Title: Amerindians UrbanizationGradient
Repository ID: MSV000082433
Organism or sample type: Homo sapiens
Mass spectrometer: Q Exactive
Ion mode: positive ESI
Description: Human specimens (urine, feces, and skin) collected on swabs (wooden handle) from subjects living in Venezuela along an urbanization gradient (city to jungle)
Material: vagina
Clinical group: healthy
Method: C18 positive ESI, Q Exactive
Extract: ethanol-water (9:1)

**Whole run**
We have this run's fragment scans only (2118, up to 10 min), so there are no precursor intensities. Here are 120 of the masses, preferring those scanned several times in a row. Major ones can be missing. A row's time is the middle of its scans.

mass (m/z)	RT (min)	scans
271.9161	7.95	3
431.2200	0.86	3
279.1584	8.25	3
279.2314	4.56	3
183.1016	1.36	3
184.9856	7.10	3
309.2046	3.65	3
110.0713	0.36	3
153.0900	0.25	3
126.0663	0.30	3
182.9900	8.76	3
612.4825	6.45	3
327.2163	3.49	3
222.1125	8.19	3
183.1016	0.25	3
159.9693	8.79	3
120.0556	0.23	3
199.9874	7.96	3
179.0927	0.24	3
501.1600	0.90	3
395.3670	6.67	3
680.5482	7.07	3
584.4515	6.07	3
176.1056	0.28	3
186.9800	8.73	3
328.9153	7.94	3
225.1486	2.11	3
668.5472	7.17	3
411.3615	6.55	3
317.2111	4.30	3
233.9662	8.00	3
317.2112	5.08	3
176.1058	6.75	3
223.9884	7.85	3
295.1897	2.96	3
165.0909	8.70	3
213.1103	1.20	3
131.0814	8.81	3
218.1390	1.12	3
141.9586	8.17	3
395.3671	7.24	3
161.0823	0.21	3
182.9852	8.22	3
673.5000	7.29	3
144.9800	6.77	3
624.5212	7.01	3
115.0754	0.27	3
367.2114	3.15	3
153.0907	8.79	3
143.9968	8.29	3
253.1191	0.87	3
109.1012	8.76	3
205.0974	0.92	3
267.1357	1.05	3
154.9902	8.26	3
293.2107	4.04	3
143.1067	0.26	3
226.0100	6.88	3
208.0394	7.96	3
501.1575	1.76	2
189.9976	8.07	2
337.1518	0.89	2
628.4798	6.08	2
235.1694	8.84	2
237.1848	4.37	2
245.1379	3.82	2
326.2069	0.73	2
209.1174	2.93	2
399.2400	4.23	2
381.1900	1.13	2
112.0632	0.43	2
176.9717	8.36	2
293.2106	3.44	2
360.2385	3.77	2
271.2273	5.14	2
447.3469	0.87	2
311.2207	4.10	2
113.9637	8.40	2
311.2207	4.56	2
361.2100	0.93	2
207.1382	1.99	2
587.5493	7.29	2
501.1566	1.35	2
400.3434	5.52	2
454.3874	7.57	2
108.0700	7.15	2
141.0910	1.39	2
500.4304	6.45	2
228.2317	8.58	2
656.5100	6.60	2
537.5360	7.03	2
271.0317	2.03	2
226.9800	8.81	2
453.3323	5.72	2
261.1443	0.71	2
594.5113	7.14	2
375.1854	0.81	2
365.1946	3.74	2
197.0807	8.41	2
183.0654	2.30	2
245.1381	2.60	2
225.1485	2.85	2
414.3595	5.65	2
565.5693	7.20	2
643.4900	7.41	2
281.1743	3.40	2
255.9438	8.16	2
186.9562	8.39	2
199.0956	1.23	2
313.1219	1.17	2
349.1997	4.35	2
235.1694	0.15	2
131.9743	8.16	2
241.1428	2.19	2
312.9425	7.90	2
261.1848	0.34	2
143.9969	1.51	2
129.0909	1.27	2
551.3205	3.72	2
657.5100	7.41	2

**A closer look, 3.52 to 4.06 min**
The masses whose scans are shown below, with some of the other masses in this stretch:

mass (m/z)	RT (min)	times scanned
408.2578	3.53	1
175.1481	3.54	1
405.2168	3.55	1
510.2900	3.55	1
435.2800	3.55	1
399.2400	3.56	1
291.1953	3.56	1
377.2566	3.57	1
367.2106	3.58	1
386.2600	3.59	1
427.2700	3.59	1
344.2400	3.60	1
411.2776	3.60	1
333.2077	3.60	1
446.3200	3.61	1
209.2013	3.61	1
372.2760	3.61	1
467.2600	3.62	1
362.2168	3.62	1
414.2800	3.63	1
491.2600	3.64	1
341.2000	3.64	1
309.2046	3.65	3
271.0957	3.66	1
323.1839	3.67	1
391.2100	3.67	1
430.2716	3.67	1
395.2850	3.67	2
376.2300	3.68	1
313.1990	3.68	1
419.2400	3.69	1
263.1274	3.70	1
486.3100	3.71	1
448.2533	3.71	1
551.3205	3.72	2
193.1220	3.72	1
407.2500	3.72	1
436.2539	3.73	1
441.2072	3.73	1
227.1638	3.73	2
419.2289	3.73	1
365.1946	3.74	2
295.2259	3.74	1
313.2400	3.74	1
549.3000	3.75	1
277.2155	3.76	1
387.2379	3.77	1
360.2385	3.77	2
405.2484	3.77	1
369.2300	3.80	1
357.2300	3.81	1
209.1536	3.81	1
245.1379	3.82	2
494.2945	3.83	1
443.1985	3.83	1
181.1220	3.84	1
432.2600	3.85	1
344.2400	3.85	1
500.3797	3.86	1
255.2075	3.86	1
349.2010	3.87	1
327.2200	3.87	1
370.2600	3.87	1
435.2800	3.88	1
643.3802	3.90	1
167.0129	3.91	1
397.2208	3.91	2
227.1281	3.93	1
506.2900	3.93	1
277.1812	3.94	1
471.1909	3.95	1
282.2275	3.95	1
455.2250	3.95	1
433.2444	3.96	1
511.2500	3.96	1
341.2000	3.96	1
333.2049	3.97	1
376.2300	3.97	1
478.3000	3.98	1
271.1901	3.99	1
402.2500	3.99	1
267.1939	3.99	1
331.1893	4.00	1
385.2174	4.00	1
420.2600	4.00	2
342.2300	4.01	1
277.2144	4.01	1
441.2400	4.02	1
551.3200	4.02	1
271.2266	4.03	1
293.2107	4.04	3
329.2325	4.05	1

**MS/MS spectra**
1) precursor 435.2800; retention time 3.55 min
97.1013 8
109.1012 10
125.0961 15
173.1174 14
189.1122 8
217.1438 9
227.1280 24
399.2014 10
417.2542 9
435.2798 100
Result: Low-mass fragments fit 109.1012 C8H13+, 97.1013 C7H13+.

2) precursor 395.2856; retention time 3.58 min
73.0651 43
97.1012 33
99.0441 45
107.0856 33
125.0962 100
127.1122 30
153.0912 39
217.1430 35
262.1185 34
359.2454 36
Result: Low-mass fragments fit 127.1122 C8H15O+, 107.0856 C8H11+, 97.1012 C7H13+, 73.0651 C4H9O+.

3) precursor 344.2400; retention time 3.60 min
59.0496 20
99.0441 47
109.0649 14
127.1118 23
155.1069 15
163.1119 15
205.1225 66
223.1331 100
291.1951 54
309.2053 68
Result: Low-mass fragments fit 59.0496 C3H7O+.

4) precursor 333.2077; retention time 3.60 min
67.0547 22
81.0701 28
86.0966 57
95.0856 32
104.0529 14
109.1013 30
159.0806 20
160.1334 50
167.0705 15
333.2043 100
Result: Low-mass fragments fit 109.1013 C8H13+, 95.0856 C7H11+, 86.0966 C5H12N+, 81.0701 C6H9+, 67.0547 C5H7+. Often a marker: 86.0966 (leucine or isoleucine immonium); isomers are possible.

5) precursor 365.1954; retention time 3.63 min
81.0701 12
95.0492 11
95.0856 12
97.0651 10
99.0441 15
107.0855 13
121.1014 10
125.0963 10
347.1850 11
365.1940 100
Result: Ion formula probably C20H29O6+. This scan alone may not settle the call. (p = 0.72).
Peak formulas, by exact mass: 81.0701: C6H9+ | 95.0492: C6H7O+ | 95.0856: C7H11+ | 97.0651: C6H9O+ | 99.0441: C5H7O2+ | 107.0855: C8H11+ | 125.0963: C8H13O+ | 347.1850: C20H27O5+ (loss of H2O) | 365.1940: C20H29O6+ precursor

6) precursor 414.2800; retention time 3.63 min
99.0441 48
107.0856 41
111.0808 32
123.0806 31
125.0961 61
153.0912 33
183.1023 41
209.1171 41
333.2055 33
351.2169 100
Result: Low-mass fragments fit 111.0808 C7H11O+, 107.0856 C8H11+.

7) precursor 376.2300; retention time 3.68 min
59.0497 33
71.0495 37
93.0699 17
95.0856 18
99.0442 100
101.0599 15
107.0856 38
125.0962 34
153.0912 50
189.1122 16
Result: Low-mass fragments fit 107.0856 C8H11+, 95.0856 C7H11+, 93.0699 C7H9+, 71.0495 C4H7O+, 59.0497 C3H7O+. Tentative formulas, best first: C22H34NO2S+, score 0.17.

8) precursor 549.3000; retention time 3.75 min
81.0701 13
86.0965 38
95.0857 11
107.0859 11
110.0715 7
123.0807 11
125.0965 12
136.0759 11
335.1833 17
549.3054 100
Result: Low-mass fragments fit 125.0965 C8H13O+, 107.0859 C8H11+, 95.0857 C7H11+, 86.0965 C5H12N+, 81.0701 C6H9+. Often a marker: 86.0965 (leucine or isoleucine immonium); isomers are possible.

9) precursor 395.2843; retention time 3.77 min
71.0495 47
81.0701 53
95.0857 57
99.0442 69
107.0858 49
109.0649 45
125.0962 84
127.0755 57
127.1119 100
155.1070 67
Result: Low-mass fragments fit 107.0858 C8H11+, 95.0857 C7H11+, 81.0701 C6H9+, 71.0495 C4H7O+.

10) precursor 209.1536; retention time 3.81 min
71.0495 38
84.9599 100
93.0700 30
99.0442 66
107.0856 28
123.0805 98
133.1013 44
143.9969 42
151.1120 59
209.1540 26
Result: Ion C13H21O2+, likely [M+H]+ of C13H20O2; structure open. (p = 0.80).
Candidates for C13H20O2 [M+H]+, with the chance of each: CC(=O)C=CC12OC1(C)CCCC2(C)C: 0.10 | CC(=O)C=CC1C(C)=CC(O)CC1(C)C: 0.06 | something else: 0.84
Peak formulas, by exact mass: 71.0495: C4H7O+ | 93.0700: C7H9+ | 99.0442: C5H7O2+ | 107.0856: C8H11+ | 123.0805: C8H11O+ (loss of C5H10O) | 151.1120: C10H15O+ (loss of C3H6O) | 209.1540: C13H21O2+ precursor

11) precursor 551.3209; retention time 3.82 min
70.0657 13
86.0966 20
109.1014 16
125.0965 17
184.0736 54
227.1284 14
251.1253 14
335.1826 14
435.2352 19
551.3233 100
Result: Low-mass fragments fit 125.0965 C8H13O+, 109.1014 C8H13+, 86.0966 C5H12N+, 70.0657 C4H8N+. Often a marker: 70.0657 (proline immonium); isomers are possible.

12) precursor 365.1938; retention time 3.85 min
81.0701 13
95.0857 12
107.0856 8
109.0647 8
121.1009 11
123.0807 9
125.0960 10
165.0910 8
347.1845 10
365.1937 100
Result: Losses from the precursor: H2O to 347.1845. Tentative formulas, best first: C20H29O6+, score 0.64; C18H30NaO6+, score 0.11. The first would be C20H28O6 as [M+H]+. Under C20H29O6+: fragments: 347.1845 C20H27O5+, 165.0910 C10H13O2+, 125.0960 C8H13O+, 123.0807 C8H11O+, 109.0647 C7H9O+, 107.0856 C8H11+, 95.0857 C7H11+, 81.0701 C6H9+. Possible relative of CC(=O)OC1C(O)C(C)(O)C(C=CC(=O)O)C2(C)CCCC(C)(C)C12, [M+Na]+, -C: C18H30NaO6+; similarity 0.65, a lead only.

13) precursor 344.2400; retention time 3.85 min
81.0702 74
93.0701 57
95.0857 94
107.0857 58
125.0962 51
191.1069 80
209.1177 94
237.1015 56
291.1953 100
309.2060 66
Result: Ion formula C16H35NNaO5+; adduct and structure open. This ion alone may not settle the call. (p = 0.92).
Peak formulas, by exact mass: 81.0702: C6H9+ | 93.0701: C7H9+ | 95.0857: C7H11+ | 107.0857: C8H11+ | 125.0962: C8H13O+

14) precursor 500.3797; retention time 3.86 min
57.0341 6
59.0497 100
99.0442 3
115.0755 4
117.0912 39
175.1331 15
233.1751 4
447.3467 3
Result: [M+NH4]+ of C24H50O9, probably PPG (8), CC(O)COC(C)COC(C)COC(C)COC(C)COC(C)COC(C)COC(C)CO. (p = 0.72). Likely class: Organooxygen compounds.
Candidates for C24H50O9 [M+NH4]+, with the chance of each: PPG (8), CC(O)COC(C)COC(C)COC(C)COC(C)COC(C)COC(C)COC(C)CO: 0.72 | CC(O)COC(C)COC(C)COC(C)COCC(C)OCC(C)OCC(C)OCC(C)O: 0.06 | something else: 0.22
Peak formulas, by exact mass: 57.0341: C3H5O+ | 59.0497: C3H7O+ | 115.0755: C6H11O2+ | 117.0912: C6H13O2+ | 175.1331: C9H19O3+ | 233.1751: C12H25O4+

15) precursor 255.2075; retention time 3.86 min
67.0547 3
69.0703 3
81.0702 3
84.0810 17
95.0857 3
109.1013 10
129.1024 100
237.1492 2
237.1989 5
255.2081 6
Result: Ion formula C14H27N2O2+; adduct and structure open. (p = 1.00). Likely class: Carboxylic acids and derivatives.
Peak formulas, by exact mass: 84.0810: C5H10N+ | 109.1013: C8H13+ | 129.1024: C6H13N2O+ | 255.2081: C14H27N2O2+ precursor

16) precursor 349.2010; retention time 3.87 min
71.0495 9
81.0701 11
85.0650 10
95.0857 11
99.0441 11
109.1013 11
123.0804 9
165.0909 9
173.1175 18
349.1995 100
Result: Ion formula probably C18H30NaO5+. (p = 0.67).
Peak formulas, by exact mass: 71.0495: C4H7O+ | 81.0701: C6H9+ | 85.0650: C5H9O+ | 95.0857: C7H11+ | 99.0441: C5H7O2+ | 109.1013: C8H13+ | 123.0804: C8H11O+ | 165.0909: C10H13O2+ | 173.1175: C9H17O3+ | 349.1995: C18H30NaO5+ precursor

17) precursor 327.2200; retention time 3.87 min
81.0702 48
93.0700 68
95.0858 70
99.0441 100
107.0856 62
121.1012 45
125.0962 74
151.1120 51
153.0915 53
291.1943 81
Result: Low-mass fragments fit 107.0856 C8H11+, 95.0858 C7H11+, 93.0700 C7H9+, 81.0702 C6H9+.

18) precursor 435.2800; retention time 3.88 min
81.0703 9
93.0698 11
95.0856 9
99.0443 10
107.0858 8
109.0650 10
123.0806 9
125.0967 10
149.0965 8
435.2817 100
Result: Low-mass fragments fit 149.0965 C10H13O+, 125.0967 C8H13O+, 107.0858 C8H11+, 95.0856 C7H11+, 93.0698 C7H9+, 81.0703 C6H9+.

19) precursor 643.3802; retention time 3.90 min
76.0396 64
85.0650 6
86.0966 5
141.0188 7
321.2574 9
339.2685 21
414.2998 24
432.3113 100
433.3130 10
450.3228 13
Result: [M+NH4]+ of C32H51NO11; a weak lead is Glycochenodeoxycholic acid 3-glucuronide, CC(CCC(=O)NCC(=O)O)C1CCC2C3C(O)CC4CC(OC5OC(C(=O)O)C(O)C(O)C5O)CCC4(C)C3CCC12C or something close to it. (p = 0.52). Likely class: Steroids and steroid derivatives.
Candidates for C32H51NO11 [M+NH4]+, with the chance of each: Glycochenodeoxycholic acid 3-glucuronide, CC(CCC(=O)NCC(=O)O)C1CCC2C3C(O)CC4CC(OC5OC(C(=O)O)C(O)C(O)C5O)CCC4(C)C3CCC12C: 0.33 | something else: 0.67
Peak formulas, by exact mass: 76.0396: C2H6NO2+ | 85.0650: C5H9O+ | 86.0966: C5H12N+ | 141.0188: C6H5O4+ | 321.2574: C24H33+ | 339.2685: C24H35O+ | 414.2998: C26H40NO3+ | 432.3113: C26H42NO4+ | 450.3228: C26H44NO5+

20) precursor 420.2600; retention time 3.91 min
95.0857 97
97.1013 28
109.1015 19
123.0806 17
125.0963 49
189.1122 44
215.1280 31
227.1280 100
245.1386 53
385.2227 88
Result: Ion formula probably C20H38NO8+.
Peak formulas, by exact mass: 95.0857: C7H11+ | 97.1013: C7H13+ | 109.1015: C8H13+ | 123.0806: C8H11O+ | 125.0963: C8H13O+ | 189.1122: C9H17O4+ | 215.1280: C11H19O4+ | 227.1280: C12H19O4+ | 245.1386: C12H21O5+ | 385.2227: C20H33O7+ (loss of H2O + NH3)

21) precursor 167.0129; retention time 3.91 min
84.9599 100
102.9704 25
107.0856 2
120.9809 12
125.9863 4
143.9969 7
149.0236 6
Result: Reads as inorganic or metal-containing ion. (p = 0.80)

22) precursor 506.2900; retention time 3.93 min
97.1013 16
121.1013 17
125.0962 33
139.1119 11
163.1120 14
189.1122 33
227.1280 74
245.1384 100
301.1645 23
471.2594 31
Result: Low-mass fragments fit 97.1013 C7H13+.

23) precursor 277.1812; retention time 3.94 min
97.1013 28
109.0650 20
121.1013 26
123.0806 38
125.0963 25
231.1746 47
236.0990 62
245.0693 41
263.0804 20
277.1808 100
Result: Ion formula C17H25O3+; adduct and structure open. (p = 1.00).
Candidates for C17H24O3 [M+H]+, with the chance of each: 13-Keto-8(14)-Podocarpen-18-oic acid, CC1(C(=O)O)CCCC2(C)C3CCC(=O)C=C3CCC12: 0.44 | something else: 0.56
Peak formulas, by exact mass: 97.1013: C7H13+ | 109.0650: C7H9O+ | 123.0806: C8H11O+ | 125.0963: C8H13O+ | 231.1746: C16H23O+ (loss of CH2O2) | 277.1808: C17H25O3+ precursor

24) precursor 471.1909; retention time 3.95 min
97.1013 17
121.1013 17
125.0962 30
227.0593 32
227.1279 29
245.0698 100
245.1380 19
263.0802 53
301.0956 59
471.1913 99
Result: Low-mass fragments fit 97.1013 C7H13+. Tentative formulas, best first: C28H27N2O5+, score 0.14.

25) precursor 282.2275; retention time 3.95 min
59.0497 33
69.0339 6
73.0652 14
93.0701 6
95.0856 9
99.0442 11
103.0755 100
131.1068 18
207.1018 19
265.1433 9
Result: Low-mass fragments fit 73.0652 C4H9O+, 69.0339 C4H5O+, 59.0497 C3H7O+.

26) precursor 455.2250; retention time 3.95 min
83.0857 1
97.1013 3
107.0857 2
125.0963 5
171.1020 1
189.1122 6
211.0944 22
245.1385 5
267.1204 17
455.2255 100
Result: Ion formula probably C21H36NaO9+.
Peak formulas, by exact mass: 83.0857: C6H11+ | 97.1013: C7H13+ | 107.0857: C8H11+ | 125.0963: C8H13O+ | 171.1020: C9H15O3+ | 189.1122: C9H17O4+ | 211.0944: C9H16NaO4+ | 245.1385: C12H21O5+ | 267.1204: C12H20NaO5+ | 455.2255: C21H36NaO9+ precursor

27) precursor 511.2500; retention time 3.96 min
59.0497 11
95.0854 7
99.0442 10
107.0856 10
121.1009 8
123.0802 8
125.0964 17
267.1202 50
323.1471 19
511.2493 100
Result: Ion formula probably C24H40NaO10+. (p = 0.88).
Peak formulas, by exact mass: 59.0497: C3H7O+ | 95.0854: C7H11+ | 99.0442: C5H7O2+ | 107.0856: C8H11+ | 123.0802: C8H11O+ | 125.0964: C8H13O+ | 267.1202: C12H20NaO5+ | 323.1471: C15H24NaO6+ | 511.2493: C24H40NaO10+ precursor

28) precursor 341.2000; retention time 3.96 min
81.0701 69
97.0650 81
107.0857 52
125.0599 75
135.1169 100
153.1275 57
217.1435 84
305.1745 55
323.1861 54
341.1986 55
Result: Low-mass fragments fit 135.1169 C10H15+, 107.0857 C8H11+, 81.0701 C6H9+.

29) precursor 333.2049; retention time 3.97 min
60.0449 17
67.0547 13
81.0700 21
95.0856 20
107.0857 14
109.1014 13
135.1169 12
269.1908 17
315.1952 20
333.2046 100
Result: Ion formula C20H29O4+; adduct and structure open. This scan alone may not settle the call. (p = 0.96).
Peak formulas, by exact mass: 67.0547: C5H7+ | 81.0700: C6H9+ | 95.0856: C7H11+ | 107.0857: C8H11+ | 109.1014: C8H13+ | 135.1169: C10H15+ | 269.1908: C19H25O+ (loss of CH2O2 + H2O) | 315.1952: C20H27O3+ (loss of H2O) | 333.2046: C20H29O4+ precursor

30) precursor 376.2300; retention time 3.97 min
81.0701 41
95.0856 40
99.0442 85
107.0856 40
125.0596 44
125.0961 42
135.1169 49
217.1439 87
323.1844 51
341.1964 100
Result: Low-mass fragments fit 135.1169 C10H15+, 107.0856 C8H11+, 95.0856 C7H11+, 81.0701 C6H9+.

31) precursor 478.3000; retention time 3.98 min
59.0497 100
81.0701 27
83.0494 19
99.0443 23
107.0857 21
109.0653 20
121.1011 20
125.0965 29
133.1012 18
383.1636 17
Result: Ion C23H44NO9+, likely [M+NH4]+ of C23H40O9; structure open. (p = 0.85).
Peak formulas, by exact mass: 59.0497: C3H7O+ | 81.0701: C6H9+ | 83.0494: C5H7O+ | 99.0443: C5H7O2+ | 107.0857: C8H11+ | 109.0653: C7H9O+ | 125.0965: C8H13O+

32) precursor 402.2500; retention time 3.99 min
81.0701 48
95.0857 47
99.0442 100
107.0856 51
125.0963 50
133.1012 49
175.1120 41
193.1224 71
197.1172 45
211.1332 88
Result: Ion C20H36NO7+, likely [M+NH4]+ of C20H32O7; structure open. (p = 0.77).
Peak formulas, by exact mass: 81.0701: C6H9+ | 95.0857: C7H11+ | 99.0442: C5H7O2+ | 107.0856: C8H11+ | 125.0963: C8H13O+ | 175.1120: C12H15O+ | 193.1224: C12H17O2+ | 197.1172: C11H17O3+ | 211.1332: C12H19O3+

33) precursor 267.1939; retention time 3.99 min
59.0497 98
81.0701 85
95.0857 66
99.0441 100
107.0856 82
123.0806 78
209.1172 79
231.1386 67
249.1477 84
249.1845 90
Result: Ion C16H27O3+, likely [M+H]+ of C16H26O3; structure open. (p = 0.81).
Peak formulas, by exact mass: 59.0497: C3H7O+ | 81.0701: C6H9+ | 95.0857: C7H11+ | 99.0441: C5H7O2+ | 107.0856: C8H11+ | 123.0806: C8H11O+ | 209.1172: C12H17O3+ (loss of C4H10) | 249.1845: C16H25O2+ (loss of H2O)

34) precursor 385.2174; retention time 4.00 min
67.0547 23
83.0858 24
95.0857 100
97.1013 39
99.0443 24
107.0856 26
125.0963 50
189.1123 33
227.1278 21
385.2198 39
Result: Low-mass fragments fit 107.0856 C8H11+, 97.1013 C7H13+, 95.0857 C7H11+, 83.0858 C6H11+, 67.0547 C5H7+. Tentative formulas, best first: C15H33N2O9+, score 0.08.

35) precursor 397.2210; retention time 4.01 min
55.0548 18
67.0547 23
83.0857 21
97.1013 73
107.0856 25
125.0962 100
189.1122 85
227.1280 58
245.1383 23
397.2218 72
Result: Ion formula probably C19H34NaO7+. This ion alone may not settle the call. (p = 0.54).
Peak formulas, by exact mass: 55.0548: C4H7+ | 67.0547: C5H7+ | 83.0857: C6H11+ | 97.1013: C7H13+ | 107.0856: C8H11+ | 125.0962: C8H13O+ | 189.1122: C9H17O4+ | 227.1280: C12H19O4+ | 245.1383: C12H21O5+ | 397.2218: C19H34NaO7+ precursor

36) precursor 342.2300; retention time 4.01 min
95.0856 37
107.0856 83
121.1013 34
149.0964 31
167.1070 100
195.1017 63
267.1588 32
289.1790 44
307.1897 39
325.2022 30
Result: Low-mass fragments fit 107.0856 C8H11+, 95.0856 C7H11+.

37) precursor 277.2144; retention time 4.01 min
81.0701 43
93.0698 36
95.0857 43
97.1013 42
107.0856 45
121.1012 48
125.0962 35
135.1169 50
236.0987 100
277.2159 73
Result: Ion formula probably C18H29O2+. (p = 0.80).
Peak formulas, by exact mass: 81.0701: C6H9+ | 93.0698: C7H9+ | 95.0857: C7H11+ | 97.1013: C7H13+ | 107.0856: C8H11+ | 125.0962: C8H13O+ | 135.1169: C10H15+ | 277.2159: C18H29O2+ precursor

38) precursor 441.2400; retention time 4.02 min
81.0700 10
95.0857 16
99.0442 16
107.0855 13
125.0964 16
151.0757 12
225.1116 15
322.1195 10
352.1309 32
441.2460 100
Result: Low-mass fragments fit 107.0855 C8H11+, 95.0857 C7H11+, 81.0700 C6H9+. Tentative formulas, best first: C25H33N2O5+, score 0.14.

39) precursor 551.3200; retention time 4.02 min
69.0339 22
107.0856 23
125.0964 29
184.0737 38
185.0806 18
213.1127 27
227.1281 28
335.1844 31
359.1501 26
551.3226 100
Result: Low-mass fragments fit 125.0964 C8H13O+, 107.0856 C8H11+, 69.0339 C4H5O+.

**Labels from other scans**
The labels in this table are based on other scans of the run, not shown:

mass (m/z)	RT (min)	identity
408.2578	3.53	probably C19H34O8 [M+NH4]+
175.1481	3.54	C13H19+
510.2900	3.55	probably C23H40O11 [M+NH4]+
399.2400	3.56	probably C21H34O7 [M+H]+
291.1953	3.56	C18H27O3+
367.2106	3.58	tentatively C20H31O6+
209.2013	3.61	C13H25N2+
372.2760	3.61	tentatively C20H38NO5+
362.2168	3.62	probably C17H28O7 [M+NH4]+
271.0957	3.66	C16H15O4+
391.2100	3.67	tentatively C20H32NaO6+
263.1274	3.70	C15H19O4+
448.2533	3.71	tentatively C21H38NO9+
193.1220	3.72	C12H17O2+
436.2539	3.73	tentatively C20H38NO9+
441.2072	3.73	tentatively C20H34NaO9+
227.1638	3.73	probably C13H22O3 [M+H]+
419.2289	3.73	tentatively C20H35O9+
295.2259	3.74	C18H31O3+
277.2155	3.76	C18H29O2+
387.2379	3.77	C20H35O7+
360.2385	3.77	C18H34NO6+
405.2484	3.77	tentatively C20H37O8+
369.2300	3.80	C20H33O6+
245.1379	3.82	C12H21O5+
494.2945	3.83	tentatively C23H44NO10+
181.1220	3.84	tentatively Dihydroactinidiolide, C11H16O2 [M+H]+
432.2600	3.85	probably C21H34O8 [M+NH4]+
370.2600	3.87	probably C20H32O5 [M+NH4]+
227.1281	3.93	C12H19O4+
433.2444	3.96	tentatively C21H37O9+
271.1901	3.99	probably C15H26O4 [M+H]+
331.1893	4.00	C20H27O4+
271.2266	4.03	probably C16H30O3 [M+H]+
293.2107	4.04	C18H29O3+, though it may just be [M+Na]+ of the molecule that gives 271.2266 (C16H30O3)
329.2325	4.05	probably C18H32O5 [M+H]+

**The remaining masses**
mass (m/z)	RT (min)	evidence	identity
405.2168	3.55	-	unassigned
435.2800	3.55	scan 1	unassigned
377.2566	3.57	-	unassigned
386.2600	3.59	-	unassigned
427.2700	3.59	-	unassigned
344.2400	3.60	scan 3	unassigned
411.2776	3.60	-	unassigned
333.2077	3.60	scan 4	unassigned
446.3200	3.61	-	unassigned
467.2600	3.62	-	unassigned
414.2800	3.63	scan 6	unassigned
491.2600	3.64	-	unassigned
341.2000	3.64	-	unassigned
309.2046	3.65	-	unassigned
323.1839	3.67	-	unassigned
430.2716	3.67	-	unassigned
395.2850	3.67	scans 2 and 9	unassigned
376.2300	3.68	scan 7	unassigned
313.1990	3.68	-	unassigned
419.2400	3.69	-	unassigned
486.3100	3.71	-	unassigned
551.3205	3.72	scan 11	unassigned
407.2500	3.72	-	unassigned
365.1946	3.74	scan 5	tentatively C20H29O6+
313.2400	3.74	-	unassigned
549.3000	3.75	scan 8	unassigned
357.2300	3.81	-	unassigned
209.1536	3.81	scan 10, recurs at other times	probably C13H20O2 [M+H]+ (perhaps background, or a peak's tail)
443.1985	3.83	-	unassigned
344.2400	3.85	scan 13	probably C16H35NNaO5+
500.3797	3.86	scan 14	likely PPG (8), C24H50O9 [M+NH4]+, usually a lab contaminant
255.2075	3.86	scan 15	C14H27N2O2+
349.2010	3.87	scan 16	tentatively C18H30NaO5+
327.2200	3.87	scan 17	unassigned
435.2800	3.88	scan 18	unassigned
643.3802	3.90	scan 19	tentatively Glycochenodeoxycholic acid 3-glucuronide or an isomer, C32H51NO11 [M+NH4]+
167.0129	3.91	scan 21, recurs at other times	probably an inorganic or metal-containing ion (perhaps background, or a peak's tail)
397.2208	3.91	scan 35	tentatively C19H34NaO7+
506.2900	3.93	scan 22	unassigned
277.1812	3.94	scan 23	C17H25O3+
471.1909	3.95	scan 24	unassigned
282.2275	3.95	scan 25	unassigned
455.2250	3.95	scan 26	tentatively C21H36NaO9+
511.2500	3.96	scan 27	tentatively C24H40NaO10+
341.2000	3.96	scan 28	unassigned
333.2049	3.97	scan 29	probably C20H29O4+
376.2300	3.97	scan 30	unassigned
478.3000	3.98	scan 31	probably C23H40O9 [M+NH4]+
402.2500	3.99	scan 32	probably C20H32O7 [M+NH4]+
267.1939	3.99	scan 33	probably C16H26O3 [M+H]+
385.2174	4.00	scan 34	unassigned
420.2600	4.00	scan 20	tentatively C20H38NO8+
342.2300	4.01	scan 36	unassigned
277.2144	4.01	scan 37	tentatively C18H29O2+
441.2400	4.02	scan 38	unassigned
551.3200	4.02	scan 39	unassigned